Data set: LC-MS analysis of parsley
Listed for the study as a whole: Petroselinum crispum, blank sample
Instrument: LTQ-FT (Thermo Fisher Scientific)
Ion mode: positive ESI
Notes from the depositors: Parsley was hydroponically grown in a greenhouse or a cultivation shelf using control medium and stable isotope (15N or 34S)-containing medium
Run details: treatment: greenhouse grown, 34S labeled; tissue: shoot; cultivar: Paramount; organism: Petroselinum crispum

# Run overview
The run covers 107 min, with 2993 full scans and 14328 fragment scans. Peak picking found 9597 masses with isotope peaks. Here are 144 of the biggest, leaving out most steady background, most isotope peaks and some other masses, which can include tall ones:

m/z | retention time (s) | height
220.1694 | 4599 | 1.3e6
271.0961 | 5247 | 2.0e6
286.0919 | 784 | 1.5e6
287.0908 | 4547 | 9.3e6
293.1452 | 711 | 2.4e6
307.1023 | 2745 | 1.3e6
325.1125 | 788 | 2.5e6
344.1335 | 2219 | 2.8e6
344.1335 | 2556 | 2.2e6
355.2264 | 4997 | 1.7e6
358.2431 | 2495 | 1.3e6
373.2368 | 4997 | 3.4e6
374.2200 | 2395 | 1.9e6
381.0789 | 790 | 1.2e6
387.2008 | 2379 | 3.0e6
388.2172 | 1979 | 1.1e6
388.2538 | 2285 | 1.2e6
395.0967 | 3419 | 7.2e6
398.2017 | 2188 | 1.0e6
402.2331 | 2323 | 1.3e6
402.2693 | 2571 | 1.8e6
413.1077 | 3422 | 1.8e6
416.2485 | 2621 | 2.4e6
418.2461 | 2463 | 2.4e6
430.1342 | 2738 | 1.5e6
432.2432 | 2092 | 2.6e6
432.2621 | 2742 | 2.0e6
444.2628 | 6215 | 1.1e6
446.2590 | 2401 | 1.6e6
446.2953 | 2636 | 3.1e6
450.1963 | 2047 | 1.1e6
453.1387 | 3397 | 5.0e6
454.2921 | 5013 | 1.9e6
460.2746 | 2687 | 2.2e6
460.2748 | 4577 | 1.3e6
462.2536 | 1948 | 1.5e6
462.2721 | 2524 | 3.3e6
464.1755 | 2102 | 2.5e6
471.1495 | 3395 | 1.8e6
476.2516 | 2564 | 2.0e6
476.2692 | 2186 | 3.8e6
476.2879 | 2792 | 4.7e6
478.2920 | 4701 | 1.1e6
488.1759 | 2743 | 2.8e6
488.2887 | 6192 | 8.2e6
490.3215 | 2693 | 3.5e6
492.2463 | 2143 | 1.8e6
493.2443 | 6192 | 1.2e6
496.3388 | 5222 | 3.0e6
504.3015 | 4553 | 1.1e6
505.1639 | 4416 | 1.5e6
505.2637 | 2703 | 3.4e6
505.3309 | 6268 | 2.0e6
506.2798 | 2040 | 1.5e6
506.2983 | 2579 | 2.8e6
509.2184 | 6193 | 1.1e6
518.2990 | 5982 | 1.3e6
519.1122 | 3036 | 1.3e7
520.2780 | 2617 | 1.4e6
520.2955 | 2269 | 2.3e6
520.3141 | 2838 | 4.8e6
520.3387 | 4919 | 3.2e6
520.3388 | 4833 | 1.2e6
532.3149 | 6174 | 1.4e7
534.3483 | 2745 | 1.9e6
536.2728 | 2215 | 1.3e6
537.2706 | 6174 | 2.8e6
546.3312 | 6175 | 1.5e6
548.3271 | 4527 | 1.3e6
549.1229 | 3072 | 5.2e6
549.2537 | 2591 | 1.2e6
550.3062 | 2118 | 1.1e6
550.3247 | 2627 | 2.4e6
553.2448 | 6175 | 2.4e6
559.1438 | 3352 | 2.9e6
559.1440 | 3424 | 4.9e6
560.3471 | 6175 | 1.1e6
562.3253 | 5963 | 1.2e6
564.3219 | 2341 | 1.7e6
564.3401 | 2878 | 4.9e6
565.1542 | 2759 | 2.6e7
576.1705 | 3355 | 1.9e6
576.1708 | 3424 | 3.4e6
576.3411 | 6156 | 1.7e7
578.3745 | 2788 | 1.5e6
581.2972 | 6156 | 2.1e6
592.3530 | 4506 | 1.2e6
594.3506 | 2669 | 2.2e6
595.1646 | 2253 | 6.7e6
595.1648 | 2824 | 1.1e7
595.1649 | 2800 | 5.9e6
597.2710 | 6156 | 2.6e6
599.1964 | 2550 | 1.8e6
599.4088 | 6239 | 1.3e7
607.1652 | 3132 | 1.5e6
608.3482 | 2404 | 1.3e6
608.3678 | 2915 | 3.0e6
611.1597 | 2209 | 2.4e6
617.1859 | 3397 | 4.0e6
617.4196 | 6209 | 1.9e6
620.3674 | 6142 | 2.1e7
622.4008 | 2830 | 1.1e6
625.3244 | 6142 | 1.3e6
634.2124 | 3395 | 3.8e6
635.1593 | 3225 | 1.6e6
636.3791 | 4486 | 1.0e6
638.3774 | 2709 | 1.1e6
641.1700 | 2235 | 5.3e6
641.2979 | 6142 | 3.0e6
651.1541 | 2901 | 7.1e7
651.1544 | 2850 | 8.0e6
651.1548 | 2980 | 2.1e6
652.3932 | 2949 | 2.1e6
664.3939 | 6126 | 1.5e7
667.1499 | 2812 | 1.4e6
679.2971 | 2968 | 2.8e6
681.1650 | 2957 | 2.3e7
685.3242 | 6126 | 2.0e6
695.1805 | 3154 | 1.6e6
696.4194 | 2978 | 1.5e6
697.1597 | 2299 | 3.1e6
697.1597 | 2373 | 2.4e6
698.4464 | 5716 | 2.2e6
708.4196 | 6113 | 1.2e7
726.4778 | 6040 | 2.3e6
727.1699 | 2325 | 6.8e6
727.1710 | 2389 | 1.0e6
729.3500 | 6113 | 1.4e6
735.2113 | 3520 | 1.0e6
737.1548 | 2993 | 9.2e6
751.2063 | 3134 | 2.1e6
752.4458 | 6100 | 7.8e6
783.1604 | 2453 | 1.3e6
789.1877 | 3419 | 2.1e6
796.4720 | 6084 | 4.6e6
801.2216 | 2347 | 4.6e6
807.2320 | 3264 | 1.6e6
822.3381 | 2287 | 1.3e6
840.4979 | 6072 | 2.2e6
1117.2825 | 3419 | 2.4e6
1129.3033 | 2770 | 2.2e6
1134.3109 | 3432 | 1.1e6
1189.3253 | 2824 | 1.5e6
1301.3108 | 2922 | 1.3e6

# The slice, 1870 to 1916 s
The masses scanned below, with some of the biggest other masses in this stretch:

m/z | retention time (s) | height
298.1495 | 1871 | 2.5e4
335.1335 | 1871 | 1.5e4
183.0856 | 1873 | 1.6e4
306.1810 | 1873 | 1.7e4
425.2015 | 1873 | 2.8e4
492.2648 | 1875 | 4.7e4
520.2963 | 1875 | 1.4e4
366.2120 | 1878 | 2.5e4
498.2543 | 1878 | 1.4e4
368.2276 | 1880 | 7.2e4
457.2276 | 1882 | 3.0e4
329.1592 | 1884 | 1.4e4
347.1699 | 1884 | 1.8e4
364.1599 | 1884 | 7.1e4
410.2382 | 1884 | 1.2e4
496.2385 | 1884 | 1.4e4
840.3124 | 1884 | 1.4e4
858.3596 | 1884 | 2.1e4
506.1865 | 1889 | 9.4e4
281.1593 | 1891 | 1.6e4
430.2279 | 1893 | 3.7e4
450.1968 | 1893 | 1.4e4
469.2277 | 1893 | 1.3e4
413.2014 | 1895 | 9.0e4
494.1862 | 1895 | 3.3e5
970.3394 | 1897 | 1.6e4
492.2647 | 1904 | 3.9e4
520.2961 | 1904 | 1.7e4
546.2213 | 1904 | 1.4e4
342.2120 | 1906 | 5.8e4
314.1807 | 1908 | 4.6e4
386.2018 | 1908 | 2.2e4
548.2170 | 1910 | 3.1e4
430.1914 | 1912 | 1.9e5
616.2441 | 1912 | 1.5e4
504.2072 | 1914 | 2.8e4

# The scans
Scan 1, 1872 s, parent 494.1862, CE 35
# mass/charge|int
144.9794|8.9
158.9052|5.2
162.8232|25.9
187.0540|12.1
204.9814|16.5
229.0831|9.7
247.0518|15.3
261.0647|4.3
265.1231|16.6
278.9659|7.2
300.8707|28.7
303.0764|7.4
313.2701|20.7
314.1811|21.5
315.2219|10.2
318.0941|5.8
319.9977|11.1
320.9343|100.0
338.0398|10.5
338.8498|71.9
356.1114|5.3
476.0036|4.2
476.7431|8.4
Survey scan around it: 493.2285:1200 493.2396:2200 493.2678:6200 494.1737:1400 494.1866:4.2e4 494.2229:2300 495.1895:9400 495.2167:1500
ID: Ion formula C20H32NO13+; adduct and structure open. This scan alone may not settle the call. Much of the strong signal is not assigned to this ion.

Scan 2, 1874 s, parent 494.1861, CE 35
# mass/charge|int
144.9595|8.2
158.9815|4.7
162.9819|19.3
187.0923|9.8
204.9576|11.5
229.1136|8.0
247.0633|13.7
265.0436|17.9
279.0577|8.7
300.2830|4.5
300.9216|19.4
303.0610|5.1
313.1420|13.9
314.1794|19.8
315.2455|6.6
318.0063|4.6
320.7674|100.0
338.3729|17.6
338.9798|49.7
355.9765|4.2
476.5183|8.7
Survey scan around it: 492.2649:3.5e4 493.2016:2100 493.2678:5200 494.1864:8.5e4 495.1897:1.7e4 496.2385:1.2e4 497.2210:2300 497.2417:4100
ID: Ion formula C20H32NO13+; adduct and structure open. This scan alone may not settle the call. Much of the strong signal is not assigned to this ion.

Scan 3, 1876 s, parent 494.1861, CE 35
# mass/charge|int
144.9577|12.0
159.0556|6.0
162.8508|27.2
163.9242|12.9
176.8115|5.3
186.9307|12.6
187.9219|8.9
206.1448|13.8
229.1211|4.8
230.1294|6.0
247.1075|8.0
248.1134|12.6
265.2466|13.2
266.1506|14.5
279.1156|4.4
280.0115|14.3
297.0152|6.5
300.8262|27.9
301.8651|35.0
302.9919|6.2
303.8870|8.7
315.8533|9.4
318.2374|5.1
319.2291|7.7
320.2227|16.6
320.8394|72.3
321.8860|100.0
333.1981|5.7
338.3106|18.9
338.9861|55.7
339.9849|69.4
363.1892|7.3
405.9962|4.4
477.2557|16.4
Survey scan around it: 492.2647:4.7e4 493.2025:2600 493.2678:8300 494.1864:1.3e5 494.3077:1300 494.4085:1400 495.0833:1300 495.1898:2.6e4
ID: Ion formula C20H32NO13+; adduct and structure open. This scan alone may not settle the call. Much of the strong signal is not assigned to this ion.

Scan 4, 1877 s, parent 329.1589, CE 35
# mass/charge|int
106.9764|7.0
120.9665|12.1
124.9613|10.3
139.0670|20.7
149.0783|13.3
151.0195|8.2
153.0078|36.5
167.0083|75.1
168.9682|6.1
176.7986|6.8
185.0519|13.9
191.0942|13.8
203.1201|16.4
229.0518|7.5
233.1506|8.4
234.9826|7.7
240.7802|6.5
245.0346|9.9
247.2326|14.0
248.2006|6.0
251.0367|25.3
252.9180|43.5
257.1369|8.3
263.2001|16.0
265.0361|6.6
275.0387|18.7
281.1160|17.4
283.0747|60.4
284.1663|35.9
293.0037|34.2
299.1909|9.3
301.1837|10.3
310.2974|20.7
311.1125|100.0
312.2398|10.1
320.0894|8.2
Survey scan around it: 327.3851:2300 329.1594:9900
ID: Tentative composition C16H25O7+. Possibly formed in the source. Much of the strong signal is not assigned to this ion.

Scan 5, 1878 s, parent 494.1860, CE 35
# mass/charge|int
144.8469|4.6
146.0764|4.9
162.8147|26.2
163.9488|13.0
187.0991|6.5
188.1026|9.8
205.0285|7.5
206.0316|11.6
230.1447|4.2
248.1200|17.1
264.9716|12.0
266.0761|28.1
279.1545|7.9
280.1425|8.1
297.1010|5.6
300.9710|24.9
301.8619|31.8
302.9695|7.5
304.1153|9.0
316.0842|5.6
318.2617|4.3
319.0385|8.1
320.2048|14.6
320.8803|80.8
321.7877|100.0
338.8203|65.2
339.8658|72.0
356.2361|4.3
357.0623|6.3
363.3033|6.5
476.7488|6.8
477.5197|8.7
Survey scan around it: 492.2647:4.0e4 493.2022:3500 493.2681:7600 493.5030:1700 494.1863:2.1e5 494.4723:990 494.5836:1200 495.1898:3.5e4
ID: Ion formula C20H32NO13+; adduct and structure open. This scan alone may not settle the call. Much of the strong signal is not assigned to this ion.

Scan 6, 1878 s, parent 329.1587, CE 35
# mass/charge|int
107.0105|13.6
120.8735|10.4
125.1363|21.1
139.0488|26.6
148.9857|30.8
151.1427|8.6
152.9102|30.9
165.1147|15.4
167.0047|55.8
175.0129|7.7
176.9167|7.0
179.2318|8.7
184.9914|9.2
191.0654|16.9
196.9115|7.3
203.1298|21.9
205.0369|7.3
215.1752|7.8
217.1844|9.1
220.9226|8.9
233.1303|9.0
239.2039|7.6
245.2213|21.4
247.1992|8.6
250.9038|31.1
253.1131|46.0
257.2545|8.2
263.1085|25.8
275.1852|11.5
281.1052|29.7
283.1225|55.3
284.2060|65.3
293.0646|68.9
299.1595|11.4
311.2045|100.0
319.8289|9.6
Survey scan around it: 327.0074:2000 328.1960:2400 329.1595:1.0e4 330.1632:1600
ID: Tentative composition C16H25O7+. Possibly formed in the source. Much of the strong signal is not assigned to this ion.

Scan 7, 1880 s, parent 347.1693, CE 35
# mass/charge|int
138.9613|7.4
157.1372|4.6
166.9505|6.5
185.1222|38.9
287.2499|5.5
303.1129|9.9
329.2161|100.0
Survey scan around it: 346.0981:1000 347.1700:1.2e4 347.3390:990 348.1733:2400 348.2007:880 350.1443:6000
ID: Tentative composition C16H27O8+. Possibly formed in the source. Much of the strong signal is not assigned to this ion.

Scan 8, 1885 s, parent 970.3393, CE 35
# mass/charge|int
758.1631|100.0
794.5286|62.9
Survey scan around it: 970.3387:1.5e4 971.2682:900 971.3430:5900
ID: C40H60NO26+; most likely C20H28O13 as [2M+NH4]+. No structure assigned. This ion alone may not settle the call. (p = 0.91).
Annotated peaks: 758.1631 C27H36NO24+

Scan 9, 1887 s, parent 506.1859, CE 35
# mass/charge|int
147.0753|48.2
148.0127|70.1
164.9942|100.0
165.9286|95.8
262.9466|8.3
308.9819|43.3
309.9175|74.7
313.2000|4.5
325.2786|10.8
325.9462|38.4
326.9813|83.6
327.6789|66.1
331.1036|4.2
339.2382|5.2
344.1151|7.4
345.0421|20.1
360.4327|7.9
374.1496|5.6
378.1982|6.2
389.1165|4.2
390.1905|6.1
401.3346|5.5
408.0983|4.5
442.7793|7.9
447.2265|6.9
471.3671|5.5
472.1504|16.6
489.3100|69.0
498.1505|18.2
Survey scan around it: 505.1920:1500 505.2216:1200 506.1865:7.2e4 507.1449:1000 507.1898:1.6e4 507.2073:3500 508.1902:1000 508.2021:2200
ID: Ion formula C21H32NO13+; adduct and structure open. This scan alone may not settle the call. Much of the strong signal is not assigned to this ion.

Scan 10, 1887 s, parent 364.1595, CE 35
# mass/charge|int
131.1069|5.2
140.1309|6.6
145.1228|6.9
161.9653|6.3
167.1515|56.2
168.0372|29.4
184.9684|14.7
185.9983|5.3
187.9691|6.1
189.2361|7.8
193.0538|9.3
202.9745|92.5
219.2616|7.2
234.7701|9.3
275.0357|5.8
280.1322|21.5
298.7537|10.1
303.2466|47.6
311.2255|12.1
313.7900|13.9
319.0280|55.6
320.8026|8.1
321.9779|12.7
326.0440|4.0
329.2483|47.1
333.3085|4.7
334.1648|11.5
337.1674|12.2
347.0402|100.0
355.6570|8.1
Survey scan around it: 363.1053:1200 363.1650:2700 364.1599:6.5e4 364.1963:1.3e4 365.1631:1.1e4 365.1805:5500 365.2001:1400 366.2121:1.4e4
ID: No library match. No confident formula.

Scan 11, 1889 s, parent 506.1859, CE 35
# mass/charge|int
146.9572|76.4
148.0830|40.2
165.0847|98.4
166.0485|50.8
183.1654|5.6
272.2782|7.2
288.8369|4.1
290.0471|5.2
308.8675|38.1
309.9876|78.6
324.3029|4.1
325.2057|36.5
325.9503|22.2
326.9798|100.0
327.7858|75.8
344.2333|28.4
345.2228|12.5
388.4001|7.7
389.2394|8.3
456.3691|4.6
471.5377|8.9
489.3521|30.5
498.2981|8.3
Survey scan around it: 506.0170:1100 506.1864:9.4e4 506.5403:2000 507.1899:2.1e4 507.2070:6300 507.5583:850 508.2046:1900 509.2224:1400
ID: Ion formula C21H32NO13+; adduct and structure open. This scan alone may not settle the call. Much of the strong signal is not assigned to this ion.

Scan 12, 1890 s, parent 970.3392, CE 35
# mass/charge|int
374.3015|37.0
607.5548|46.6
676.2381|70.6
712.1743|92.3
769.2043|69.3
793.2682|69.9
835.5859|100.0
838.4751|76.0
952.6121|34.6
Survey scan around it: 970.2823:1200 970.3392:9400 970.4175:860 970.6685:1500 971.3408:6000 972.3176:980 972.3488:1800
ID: Tentative composition C40H60NO26+. This ion alone may not settle the call.

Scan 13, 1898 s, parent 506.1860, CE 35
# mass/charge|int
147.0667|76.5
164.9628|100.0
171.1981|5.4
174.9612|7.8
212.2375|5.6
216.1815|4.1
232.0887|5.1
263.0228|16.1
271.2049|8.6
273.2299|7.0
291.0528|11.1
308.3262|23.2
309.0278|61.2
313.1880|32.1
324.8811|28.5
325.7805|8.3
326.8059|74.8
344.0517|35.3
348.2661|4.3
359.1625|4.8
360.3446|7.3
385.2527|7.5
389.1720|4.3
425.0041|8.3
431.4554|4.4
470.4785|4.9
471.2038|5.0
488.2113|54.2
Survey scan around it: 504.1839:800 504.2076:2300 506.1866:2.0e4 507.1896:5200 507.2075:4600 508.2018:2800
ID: Ion formula C21H32NO13+; adduct and structure open. This scan alone may not settle the call. Much of the strong signal is not assigned to this ion.

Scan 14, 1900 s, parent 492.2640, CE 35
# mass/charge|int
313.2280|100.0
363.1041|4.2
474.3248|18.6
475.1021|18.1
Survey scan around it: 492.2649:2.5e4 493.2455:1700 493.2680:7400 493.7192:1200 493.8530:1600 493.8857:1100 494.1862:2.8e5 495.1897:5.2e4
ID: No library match. Tentative formulas, best first: C32H34N3O2+, score 0.16.

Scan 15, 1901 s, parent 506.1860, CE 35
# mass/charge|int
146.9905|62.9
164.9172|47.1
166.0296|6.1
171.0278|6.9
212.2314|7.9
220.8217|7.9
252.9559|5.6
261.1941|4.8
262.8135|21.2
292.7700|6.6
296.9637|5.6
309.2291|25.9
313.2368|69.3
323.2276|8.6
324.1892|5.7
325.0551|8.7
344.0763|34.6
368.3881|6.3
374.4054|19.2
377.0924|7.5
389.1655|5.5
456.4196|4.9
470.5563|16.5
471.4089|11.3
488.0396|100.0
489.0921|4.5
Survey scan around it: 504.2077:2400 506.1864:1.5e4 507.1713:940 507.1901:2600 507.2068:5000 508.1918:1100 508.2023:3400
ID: Ion formula C21H32NO13+; adduct and structure open. This scan alone may not settle the call. Much of the strong signal is not assigned to this ion.

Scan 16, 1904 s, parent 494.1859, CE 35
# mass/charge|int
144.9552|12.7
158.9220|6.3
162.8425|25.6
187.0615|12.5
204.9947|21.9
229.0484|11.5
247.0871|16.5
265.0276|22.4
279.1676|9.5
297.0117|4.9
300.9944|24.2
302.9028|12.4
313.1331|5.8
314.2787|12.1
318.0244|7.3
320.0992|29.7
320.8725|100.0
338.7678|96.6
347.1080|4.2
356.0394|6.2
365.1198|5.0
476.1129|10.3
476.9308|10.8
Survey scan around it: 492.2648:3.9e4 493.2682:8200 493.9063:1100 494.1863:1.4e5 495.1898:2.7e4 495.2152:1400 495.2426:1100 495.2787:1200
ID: Ion formula C20H32NO13+; adduct and structure open. This scan alone may not settle the call. Much of the strong signal is not assigned to this ion.

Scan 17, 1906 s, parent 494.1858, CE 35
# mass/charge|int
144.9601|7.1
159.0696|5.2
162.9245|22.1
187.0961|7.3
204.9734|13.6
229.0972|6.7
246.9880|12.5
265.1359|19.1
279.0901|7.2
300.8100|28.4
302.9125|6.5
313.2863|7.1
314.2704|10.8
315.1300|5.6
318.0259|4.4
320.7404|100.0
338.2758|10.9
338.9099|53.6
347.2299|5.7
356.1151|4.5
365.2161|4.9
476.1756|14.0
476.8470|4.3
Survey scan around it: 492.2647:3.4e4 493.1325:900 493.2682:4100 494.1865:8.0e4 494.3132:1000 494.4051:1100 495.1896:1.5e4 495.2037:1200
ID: Ion formula C20H32NO13+; adduct and structure open. This scan alone may not settle the call. Much of the strong signal is not assigned to this ion.

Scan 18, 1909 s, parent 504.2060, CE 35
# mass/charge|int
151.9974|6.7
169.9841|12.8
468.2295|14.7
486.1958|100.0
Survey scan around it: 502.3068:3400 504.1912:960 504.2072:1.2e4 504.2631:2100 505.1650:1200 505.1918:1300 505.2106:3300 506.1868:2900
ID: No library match. No confident formula. Losses from the precursor: H2O to 486.1958, HCl to 468.2295.

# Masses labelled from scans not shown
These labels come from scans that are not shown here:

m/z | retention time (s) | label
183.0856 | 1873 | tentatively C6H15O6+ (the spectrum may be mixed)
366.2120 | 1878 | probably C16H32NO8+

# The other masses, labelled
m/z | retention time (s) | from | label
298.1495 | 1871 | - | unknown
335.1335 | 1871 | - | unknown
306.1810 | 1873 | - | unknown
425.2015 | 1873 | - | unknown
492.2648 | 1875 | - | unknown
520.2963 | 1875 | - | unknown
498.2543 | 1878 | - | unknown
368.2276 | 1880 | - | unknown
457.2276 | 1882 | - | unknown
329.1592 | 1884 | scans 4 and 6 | tentatively C16H25O7+ (the spectrum may be mixed)
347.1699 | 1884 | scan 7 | tentatively C16H27O8+ (the spectrum may be mixed)
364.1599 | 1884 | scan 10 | unknown
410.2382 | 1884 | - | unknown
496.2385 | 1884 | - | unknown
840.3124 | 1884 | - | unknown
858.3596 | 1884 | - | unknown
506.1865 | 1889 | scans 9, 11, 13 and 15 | probably C21H32NO13+ (the spectrum may be mixed)
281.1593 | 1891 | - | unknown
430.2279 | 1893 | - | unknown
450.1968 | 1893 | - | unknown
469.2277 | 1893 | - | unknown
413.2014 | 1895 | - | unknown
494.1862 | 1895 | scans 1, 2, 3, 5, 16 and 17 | probably C20H32NO13+ (the spectrum may be mixed)
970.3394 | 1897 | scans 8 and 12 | probably C20H28O13 [2M+NH4]+
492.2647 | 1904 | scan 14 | unknown
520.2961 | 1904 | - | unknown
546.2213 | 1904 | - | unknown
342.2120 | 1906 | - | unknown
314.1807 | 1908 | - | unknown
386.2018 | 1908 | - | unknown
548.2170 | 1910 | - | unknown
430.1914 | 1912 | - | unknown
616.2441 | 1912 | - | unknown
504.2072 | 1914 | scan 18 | unknown